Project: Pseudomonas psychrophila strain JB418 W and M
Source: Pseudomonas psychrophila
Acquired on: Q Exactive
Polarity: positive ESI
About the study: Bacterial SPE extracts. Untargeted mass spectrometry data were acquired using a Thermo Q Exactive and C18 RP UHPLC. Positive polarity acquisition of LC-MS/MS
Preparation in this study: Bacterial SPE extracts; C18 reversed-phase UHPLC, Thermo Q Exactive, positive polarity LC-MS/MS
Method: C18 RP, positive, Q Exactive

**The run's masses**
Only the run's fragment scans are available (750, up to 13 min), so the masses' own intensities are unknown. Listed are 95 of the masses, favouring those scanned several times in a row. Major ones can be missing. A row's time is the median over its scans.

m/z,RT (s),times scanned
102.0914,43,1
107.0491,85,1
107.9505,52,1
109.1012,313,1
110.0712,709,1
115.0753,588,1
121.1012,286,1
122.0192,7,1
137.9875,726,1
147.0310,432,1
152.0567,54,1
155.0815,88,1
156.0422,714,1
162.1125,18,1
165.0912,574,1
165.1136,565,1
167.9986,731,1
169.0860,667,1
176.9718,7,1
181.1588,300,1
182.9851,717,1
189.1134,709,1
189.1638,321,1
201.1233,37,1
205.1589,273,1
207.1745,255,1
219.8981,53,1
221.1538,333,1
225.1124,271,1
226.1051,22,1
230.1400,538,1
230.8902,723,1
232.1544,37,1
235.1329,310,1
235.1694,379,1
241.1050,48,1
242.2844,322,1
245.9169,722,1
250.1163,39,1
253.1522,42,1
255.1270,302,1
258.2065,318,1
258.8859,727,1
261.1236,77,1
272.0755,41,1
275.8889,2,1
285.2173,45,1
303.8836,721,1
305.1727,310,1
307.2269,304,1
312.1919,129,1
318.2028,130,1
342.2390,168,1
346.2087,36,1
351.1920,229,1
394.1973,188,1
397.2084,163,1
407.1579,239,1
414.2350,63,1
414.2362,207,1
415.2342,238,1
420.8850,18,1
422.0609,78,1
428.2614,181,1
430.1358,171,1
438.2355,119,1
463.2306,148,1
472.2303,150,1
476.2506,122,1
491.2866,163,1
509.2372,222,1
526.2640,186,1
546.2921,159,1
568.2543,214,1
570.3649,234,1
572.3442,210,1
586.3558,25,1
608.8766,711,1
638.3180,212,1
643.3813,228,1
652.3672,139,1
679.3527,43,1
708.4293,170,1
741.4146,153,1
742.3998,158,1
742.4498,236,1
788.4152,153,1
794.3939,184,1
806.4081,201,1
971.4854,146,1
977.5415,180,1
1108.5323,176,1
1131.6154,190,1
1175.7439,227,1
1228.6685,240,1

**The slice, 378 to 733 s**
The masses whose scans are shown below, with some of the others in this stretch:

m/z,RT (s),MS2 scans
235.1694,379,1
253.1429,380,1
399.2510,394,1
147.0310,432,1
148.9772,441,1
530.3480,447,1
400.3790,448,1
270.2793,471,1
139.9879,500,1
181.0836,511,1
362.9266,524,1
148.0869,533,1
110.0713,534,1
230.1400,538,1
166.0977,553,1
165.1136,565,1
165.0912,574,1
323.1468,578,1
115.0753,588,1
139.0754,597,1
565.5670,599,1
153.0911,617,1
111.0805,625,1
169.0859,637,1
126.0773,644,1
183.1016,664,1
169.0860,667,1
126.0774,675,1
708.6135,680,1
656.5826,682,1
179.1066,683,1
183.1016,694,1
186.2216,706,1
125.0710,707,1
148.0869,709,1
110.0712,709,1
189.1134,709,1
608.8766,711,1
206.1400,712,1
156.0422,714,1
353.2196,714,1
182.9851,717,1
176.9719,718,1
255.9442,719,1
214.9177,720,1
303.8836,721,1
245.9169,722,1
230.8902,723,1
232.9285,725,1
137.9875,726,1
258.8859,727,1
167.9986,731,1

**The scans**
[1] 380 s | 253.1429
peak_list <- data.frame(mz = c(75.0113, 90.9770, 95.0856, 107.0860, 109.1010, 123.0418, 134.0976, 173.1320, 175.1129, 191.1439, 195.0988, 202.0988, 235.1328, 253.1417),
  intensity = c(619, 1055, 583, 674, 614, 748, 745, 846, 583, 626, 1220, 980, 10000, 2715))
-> Neutral losses: H2O to 235.1328. Tentative formulas, best first: C14H21O4+ 0.86. The first would be C14H20O4 as [M+H]+. Under C14H21O4+: fragments: 235.1328 C14H19O3+, 191.1439 C13H19O+, 173.1320 C13H17+, 109.1010 C8H13+, 107.0860 C8H11+, 95.0856 C7H11+. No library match.

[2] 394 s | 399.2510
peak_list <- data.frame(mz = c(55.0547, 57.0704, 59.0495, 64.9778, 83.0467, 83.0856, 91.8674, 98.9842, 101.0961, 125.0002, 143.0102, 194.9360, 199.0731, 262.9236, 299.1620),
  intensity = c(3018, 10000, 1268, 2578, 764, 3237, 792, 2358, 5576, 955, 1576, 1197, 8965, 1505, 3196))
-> [M+H]+ of C18H39O7P: Tri(butoxyethyl)phosphate, CCCCOCCOP(=O)(OCCOCCCC)OCCOCCCC.
Assigned peaks:
- m/z 55.0547 C4H7+
- m/z 57.0704 C4H9+ from *CCCC
- m/z 59.0495 C3H7O+
- m/z 83.0856 C6H11+
- m/z 98.9842 H4O4P+
- m/z 101.0961 C6H13O+ from *CCOCCCC
- m/z 125.0002 C2H6O4P+
- m/z 143.0102 C2H8O5P+
- m/z 199.0731 C6H16O5P+
- m/z 299.1620 C12H28O6P+ from *OP(=O)(OCCOCCCC)OCCOCCCC
Ranked candidates for C18H39O7P [M+H]+:
- Tri(butoxyethyl)phosphate, CCCCOCCOP(=O)(OCCOCCCC)OCCOCCCC 96%
- none of these 4%

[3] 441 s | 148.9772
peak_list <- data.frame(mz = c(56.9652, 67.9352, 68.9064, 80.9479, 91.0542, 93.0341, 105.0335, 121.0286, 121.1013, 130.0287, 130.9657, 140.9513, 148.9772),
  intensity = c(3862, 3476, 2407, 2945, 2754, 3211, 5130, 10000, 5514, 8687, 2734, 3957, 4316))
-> Neutral losses: H2O to 130.9657. No confident formula. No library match.

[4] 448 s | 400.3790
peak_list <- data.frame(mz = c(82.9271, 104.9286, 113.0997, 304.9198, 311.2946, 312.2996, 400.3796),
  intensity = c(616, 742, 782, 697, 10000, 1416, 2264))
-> Ion formula probably C24H50NO3+.
Assigned peaks:
- m/z 311.2946 C20H39O2+
- m/z 400.3796 C24H50NO3+ precursor

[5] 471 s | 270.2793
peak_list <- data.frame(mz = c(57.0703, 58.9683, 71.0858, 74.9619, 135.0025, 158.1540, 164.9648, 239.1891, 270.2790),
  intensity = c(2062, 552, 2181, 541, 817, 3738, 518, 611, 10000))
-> C17H36NO+; most likely C17H35NO as [M+H]+. No structure assigned.
Assigned peaks:
- m/z 57.0703 C4H9+
- m/z 71.0858 C5H11+
- m/z 158.1540 C9H20NO+
- m/z 270.2790 C17H36NO+ precursor
Ranked candidates for C17H35NO [M+H]+:
- N,N-bis(2-ethylhexyl)formamide, CCCCC(CC)CN(C=O)CC(CC)CCCC 24%
- N-octylnonanamide, CCCCCCCCNC(=O)CCCCCCCC 6%
- N,N-dioctylformamide, CCCCCCCCN(C=O)CCCCCCCC 4%
- none of these 66%

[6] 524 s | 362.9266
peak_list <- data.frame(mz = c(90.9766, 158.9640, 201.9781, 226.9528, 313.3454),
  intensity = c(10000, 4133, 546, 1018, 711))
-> Likely salt cluster ion.

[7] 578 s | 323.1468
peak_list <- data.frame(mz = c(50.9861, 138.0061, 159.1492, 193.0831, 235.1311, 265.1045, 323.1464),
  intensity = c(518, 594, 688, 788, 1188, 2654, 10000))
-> Ion formula probably C15H24NaO6+.
Assigned peaks:
- m/z 193.0831 C9H14NaO3+
- m/z 235.1311 C12H20NaO3+
- m/z 265.1045 C12H18NaO5+
- m/z 323.1464 C15H24NaO6+ precursor

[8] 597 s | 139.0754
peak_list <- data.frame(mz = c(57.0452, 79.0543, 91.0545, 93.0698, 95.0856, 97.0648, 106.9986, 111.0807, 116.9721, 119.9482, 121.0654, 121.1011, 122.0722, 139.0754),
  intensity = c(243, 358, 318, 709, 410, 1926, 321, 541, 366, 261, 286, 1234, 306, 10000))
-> Ion formula C8H11O2+; adduct and structure open.
Assigned peaks:
- m/z 79.0543 C6H7+
- m/z 91.0545 C7H7+
- m/z 93.0698 C7H9+
- m/z 95.0856 C7H11+
- m/z 97.0648 C6H9O+
- m/z 111.0807 C7H11O+
- m/z 121.0654 C8H9O+
- m/z 122.0722 C8H10O+•
- m/z 139.0754 C8H11O2+ precursor
Ranked candidates for C8H10O2 [M+H]+:
- 2-Acetyl-3,5-dimethylfuran, CC(=O)c1oc(C)cc1C 5%
- 3-Acetyl-2,5-dimethylfuran, CC(=O)c1cc(C)oc1C 5%
- 1-(4,5-dimethylfuran-2-yl)ethanone, CC(=O)c1cc(C)c(C)o1 4%
- [(E)-hex-2-en-4-ynyl] acetate, CC#CC=CCOC(C)=O 3%
- none of these 83%

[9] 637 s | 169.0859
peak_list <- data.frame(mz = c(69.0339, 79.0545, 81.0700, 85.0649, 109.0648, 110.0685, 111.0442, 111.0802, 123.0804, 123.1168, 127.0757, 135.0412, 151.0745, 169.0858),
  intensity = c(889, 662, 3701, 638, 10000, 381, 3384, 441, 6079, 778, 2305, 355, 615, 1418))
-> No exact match. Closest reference: Vanylglycol, COc1cc(C(O)CO)ccc1O ([M+H-H2O]+ 167.0703), shifted by +2.0157 (+H2). Ion formula C9H13O3+. The link is tentative.
Assigned peaks:
- m/z 79.0545 C6H7+
- m/z 81.0700 C6H9+
- m/z 109.0648 C7H9O+
- m/z 111.0442 C6H7O2+
- m/z 123.0804 C8H11O+
- m/z 127.0757 C7H11O2+
- m/z 151.0745 C9H11O2+
- m/z 169.0858 C9H13O3+ precursor

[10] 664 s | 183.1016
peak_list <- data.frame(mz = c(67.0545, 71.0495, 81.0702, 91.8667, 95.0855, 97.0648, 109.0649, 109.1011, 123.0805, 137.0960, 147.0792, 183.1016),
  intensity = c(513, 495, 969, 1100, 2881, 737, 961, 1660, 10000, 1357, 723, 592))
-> Ion formula C10H15O3+; adduct and structure open.
Assigned peaks:
- m/z 67.0545 C5H7+
- m/z 71.0495 C4H7O+
- m/z 81.0702 C6H9+
- m/z 95.0855 C7H11+
- m/z 97.0648 C6H9O+
- m/z 109.0649 C7H9O+
- m/z 109.1011 C8H13+
- m/z 123.0805 C8H11O+
- m/z 137.0960 C9H13O+
- m/z 183.1016 C10H15O3+ precursor

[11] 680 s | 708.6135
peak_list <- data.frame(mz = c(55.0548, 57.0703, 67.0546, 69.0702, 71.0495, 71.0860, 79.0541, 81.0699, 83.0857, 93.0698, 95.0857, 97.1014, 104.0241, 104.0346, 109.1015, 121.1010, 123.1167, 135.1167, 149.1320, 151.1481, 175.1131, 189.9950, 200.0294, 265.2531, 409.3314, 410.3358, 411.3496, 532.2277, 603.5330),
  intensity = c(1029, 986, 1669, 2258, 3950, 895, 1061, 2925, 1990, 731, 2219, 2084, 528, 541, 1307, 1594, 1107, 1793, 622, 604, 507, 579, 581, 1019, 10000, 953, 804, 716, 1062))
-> C43H82NO6+; most likely C43H78O6 as [M+NH4]+. No structure assigned. Class: Glycerolipids.
Assigned peaks:
- m/z 55.0548 C4H7+
- m/z 57.0703 C4H9+
- m/z 67.0546 C5H7+
- m/z 69.0702 C5H9+
- m/z 71.0495 C4H7O+
- m/z 71.0860 C5H11+
- m/z 79.0541 C6H7+
- m/z 81.0699 C6H9+
- m/z 83.0857 C6H11+
- m/z 93.0698 C7H9+
- m/z 95.0857 C7H11+
- m/z 97.1014 C7H13+
- m/z 109.1015 C8H13+
- m/z 121.1010 C9H13+
- m/z 123.1167 C9H15+
- m/z 135.1167 C10H15+
- m/z 149.1320 C11H17+
- m/z 151.1481 C11H19+
- m/z 265.2531 C18H33O+
- m/z 409.3314 C25H45O4+

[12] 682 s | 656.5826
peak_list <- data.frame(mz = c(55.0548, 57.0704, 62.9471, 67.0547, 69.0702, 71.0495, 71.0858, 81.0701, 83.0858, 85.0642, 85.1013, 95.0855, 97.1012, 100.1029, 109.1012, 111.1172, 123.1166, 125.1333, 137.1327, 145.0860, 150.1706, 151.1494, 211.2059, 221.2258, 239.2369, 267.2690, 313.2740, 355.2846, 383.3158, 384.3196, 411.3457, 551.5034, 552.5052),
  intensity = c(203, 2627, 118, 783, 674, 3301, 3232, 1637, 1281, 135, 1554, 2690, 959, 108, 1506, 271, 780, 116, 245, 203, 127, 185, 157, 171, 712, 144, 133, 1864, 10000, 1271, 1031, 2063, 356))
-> C39H78NO6+; most likely C39H74O6 as [M+NH4]+. No structure assigned.
Assigned peaks:
- m/z 57.0704 C4H9+
- m/z 67.0547 C5H7+
- m/z 69.0702 C5H9+
- m/z 71.0495 C4H7O+
- m/z 71.0858 C5H11+
- m/z 81.0701 C6H9+
- m/z 83.0858 C6H11+
- m/z 85.1013 C6H13+
- m/z 95.0855 C7H11+
- m/z 97.1012 C7H13+
- m/z 109.1012 C8H13+
- m/z 123.1166 C9H15+
- m/z 239.2369 C16H31O+
- m/z 355.2846 C21H39O4+
- m/z 383.3158 C23H43O4+
- m/z 551.5034 C35H67O4+

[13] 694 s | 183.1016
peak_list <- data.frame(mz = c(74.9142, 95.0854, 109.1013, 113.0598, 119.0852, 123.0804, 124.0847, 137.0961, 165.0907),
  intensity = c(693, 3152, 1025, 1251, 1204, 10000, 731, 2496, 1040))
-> C10H15O3+; most likely C10H14O3 as [M+H]+. No structure assigned.
Assigned peaks:
- m/z 95.0854 C7H11+
- m/z 109.1013 C8H13+
- m/z 113.0598 C6H9O2+
- m/z 119.0852 C9H11+
- m/z 123.0804 C8H11O+
- m/z 137.0961 C9H13O+
- m/z 165.0907 C10H13O2+

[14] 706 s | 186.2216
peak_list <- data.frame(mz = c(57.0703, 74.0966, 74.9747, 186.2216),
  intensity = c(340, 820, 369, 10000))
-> Ion formula C12H28N+; adduct and structure open. Class: Organonitrogen compounds.
Assigned peaks:
- m/z 57.0703 C4H9+
- m/z 74.0966 C4H12N+
- m/z 186.2216 C12H28N+ precursor

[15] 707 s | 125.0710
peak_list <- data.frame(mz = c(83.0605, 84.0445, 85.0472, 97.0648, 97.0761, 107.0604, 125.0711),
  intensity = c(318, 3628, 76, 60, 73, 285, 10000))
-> Ion formula C6H9N2O+; adduct and structure open.
Assigned peaks:
- m/z 83.0605 C4H7N2+
- m/z 84.0445 C4H6NO+
- m/z 107.0604 C6H7N2+
- m/z 125.0711 C6H9N2O+ precursor

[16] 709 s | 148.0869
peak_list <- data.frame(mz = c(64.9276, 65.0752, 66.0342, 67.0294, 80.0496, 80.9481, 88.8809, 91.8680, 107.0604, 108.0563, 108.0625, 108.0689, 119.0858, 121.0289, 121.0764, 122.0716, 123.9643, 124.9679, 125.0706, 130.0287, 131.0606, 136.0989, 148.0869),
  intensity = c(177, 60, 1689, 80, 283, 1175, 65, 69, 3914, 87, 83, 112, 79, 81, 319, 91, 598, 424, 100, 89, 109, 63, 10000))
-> Ion formula C8H10N3+; adduct and structure open.
Assigned peaks:
- m/z 66.0342 C4H4N+
- m/z 80.0496 C5H6N+
- m/z 107.0604 C6H7N2+
- m/z 121.0764 C7H9N2+
- m/z 148.0869 C8H10N3+ precursor

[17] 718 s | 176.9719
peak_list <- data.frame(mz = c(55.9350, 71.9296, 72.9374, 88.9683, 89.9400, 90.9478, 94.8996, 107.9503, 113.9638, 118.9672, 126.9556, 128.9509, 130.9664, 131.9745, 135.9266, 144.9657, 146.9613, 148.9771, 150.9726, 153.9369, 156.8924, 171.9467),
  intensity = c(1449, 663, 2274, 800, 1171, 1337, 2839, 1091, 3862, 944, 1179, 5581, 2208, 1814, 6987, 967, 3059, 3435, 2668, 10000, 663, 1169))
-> Likely inorganic or metal-containing ion.

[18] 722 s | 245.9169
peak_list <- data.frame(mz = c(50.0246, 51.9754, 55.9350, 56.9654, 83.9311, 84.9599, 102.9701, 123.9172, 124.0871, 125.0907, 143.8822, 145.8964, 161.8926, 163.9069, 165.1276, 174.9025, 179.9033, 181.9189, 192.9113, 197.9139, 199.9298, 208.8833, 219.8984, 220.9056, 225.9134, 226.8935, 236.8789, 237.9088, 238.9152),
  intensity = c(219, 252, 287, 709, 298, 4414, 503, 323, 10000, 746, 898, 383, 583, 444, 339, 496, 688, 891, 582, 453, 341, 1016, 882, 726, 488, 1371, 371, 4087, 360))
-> Likely inorganic or metal-containing ion.

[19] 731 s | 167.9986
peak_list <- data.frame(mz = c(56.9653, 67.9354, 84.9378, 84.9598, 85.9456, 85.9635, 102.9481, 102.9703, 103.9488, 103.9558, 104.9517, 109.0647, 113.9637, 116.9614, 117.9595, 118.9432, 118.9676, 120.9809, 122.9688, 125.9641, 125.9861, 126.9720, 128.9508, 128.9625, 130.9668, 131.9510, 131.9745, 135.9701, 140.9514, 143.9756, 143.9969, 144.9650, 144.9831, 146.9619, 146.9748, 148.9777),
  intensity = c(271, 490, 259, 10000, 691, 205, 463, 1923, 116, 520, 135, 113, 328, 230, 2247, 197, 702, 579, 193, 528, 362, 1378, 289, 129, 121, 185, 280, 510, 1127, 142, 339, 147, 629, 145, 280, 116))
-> Likely inorganic or metal-containing ion.

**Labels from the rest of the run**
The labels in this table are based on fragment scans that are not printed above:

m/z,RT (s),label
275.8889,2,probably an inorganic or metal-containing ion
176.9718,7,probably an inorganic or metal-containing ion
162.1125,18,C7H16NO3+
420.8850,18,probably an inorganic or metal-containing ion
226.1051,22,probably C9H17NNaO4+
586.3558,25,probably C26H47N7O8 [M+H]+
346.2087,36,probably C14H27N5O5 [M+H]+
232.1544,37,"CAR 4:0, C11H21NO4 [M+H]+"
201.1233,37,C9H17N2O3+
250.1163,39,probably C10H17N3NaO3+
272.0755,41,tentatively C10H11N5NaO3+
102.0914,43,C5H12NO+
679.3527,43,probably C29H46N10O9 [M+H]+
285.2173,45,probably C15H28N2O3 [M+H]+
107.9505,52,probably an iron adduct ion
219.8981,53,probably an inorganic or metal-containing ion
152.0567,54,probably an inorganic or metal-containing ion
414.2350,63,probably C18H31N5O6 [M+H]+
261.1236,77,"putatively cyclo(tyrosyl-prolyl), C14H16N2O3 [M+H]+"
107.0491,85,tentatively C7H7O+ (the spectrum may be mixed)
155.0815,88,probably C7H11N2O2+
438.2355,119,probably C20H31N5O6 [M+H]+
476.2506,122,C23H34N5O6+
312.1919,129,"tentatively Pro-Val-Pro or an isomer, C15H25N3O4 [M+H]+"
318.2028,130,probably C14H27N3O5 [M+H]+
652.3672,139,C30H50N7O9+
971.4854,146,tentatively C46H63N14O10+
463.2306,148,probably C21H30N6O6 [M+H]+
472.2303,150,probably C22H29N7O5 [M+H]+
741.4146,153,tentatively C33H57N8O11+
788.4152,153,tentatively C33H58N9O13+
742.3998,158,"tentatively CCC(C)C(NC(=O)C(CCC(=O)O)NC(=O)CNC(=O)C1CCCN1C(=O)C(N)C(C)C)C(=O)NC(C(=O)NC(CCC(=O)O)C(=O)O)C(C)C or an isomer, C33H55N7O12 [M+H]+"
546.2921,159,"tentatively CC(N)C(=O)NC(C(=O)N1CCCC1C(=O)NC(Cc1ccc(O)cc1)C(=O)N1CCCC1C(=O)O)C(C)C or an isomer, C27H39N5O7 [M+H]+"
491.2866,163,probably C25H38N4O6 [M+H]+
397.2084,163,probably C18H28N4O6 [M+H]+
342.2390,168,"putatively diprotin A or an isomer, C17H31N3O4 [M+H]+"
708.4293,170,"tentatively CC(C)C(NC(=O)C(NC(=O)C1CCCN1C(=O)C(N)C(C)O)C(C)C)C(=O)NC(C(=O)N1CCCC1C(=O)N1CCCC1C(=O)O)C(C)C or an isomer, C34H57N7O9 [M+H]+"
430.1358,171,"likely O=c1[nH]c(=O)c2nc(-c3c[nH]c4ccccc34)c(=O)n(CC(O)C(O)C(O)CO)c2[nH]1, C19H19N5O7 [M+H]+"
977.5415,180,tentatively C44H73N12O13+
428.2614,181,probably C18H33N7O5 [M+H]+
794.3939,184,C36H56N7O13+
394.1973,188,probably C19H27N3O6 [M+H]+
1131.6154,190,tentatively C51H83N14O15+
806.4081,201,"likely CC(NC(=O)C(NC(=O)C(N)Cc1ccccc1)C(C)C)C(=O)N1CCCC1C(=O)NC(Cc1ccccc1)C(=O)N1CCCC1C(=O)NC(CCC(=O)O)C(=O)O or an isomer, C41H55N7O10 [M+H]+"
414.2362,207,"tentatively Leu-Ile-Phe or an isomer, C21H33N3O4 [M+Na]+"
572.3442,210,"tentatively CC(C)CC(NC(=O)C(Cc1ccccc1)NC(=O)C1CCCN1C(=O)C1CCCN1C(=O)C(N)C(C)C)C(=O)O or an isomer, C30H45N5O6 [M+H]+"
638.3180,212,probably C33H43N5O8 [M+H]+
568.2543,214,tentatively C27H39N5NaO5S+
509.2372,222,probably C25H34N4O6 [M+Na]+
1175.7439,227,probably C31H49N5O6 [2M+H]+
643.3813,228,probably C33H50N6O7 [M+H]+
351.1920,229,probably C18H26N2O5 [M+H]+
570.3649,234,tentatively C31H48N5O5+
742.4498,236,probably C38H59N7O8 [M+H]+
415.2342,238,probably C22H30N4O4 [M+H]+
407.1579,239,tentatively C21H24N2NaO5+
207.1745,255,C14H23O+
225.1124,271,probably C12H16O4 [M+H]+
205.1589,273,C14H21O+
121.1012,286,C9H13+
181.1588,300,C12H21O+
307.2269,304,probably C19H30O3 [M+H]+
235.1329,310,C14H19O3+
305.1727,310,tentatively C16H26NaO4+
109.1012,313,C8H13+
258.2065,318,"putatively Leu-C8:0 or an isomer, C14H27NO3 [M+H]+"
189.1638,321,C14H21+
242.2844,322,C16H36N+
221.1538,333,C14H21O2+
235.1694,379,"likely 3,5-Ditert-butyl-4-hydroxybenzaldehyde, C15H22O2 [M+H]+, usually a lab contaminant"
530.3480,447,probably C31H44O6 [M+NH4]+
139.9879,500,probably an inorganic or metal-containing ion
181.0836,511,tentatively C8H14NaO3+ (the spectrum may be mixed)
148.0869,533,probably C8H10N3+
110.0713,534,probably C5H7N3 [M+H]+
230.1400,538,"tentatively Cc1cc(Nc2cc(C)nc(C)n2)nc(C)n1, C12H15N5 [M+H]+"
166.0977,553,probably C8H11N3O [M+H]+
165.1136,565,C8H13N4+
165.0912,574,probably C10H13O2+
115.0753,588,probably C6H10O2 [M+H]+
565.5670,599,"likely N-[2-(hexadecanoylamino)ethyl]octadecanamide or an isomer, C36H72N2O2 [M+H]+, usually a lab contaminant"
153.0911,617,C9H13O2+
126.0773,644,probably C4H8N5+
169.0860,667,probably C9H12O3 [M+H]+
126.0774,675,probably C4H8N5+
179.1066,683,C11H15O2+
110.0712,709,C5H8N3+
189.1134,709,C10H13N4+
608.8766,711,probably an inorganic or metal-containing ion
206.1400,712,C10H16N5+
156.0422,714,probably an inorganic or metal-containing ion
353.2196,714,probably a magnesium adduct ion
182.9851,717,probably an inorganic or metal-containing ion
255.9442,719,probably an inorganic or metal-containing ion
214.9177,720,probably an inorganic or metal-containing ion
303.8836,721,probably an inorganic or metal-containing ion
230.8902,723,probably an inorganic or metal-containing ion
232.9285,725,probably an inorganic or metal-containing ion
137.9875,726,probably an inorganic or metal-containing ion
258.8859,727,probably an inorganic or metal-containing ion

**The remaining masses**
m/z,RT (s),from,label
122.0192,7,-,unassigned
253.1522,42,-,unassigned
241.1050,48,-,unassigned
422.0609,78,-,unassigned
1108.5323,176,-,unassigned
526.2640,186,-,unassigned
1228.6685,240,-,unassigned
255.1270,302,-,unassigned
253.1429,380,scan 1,unassigned
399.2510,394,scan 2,"Tri(butoxyethyl)phosphate, C18H39O7P [M+H]+, usually a lab contaminant"
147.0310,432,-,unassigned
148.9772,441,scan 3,unassigned
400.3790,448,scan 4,tentatively C24H50NO3+
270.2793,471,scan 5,probably C17H35NO [M+H]+
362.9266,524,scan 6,probably a salt cluster ion
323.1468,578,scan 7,tentatively C15H24NaO6+
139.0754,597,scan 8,C8H11O2+
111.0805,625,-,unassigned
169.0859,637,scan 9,C9H13O3+
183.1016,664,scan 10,C10H15O3+
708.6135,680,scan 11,probably C43H78O6 [M+NH4]+
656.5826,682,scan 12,probably C39H74O6 [M+NH4]+
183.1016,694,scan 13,probably C10H14O3 [M+H]+
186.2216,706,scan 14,C12H28N+
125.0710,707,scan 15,C6H9N2O+
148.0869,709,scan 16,C8H10N3+
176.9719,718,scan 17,probably an inorganic or metal-containing ion
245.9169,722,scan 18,probably an inorganic or metal-containing ion
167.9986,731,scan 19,probably an inorganic or metal-containing ion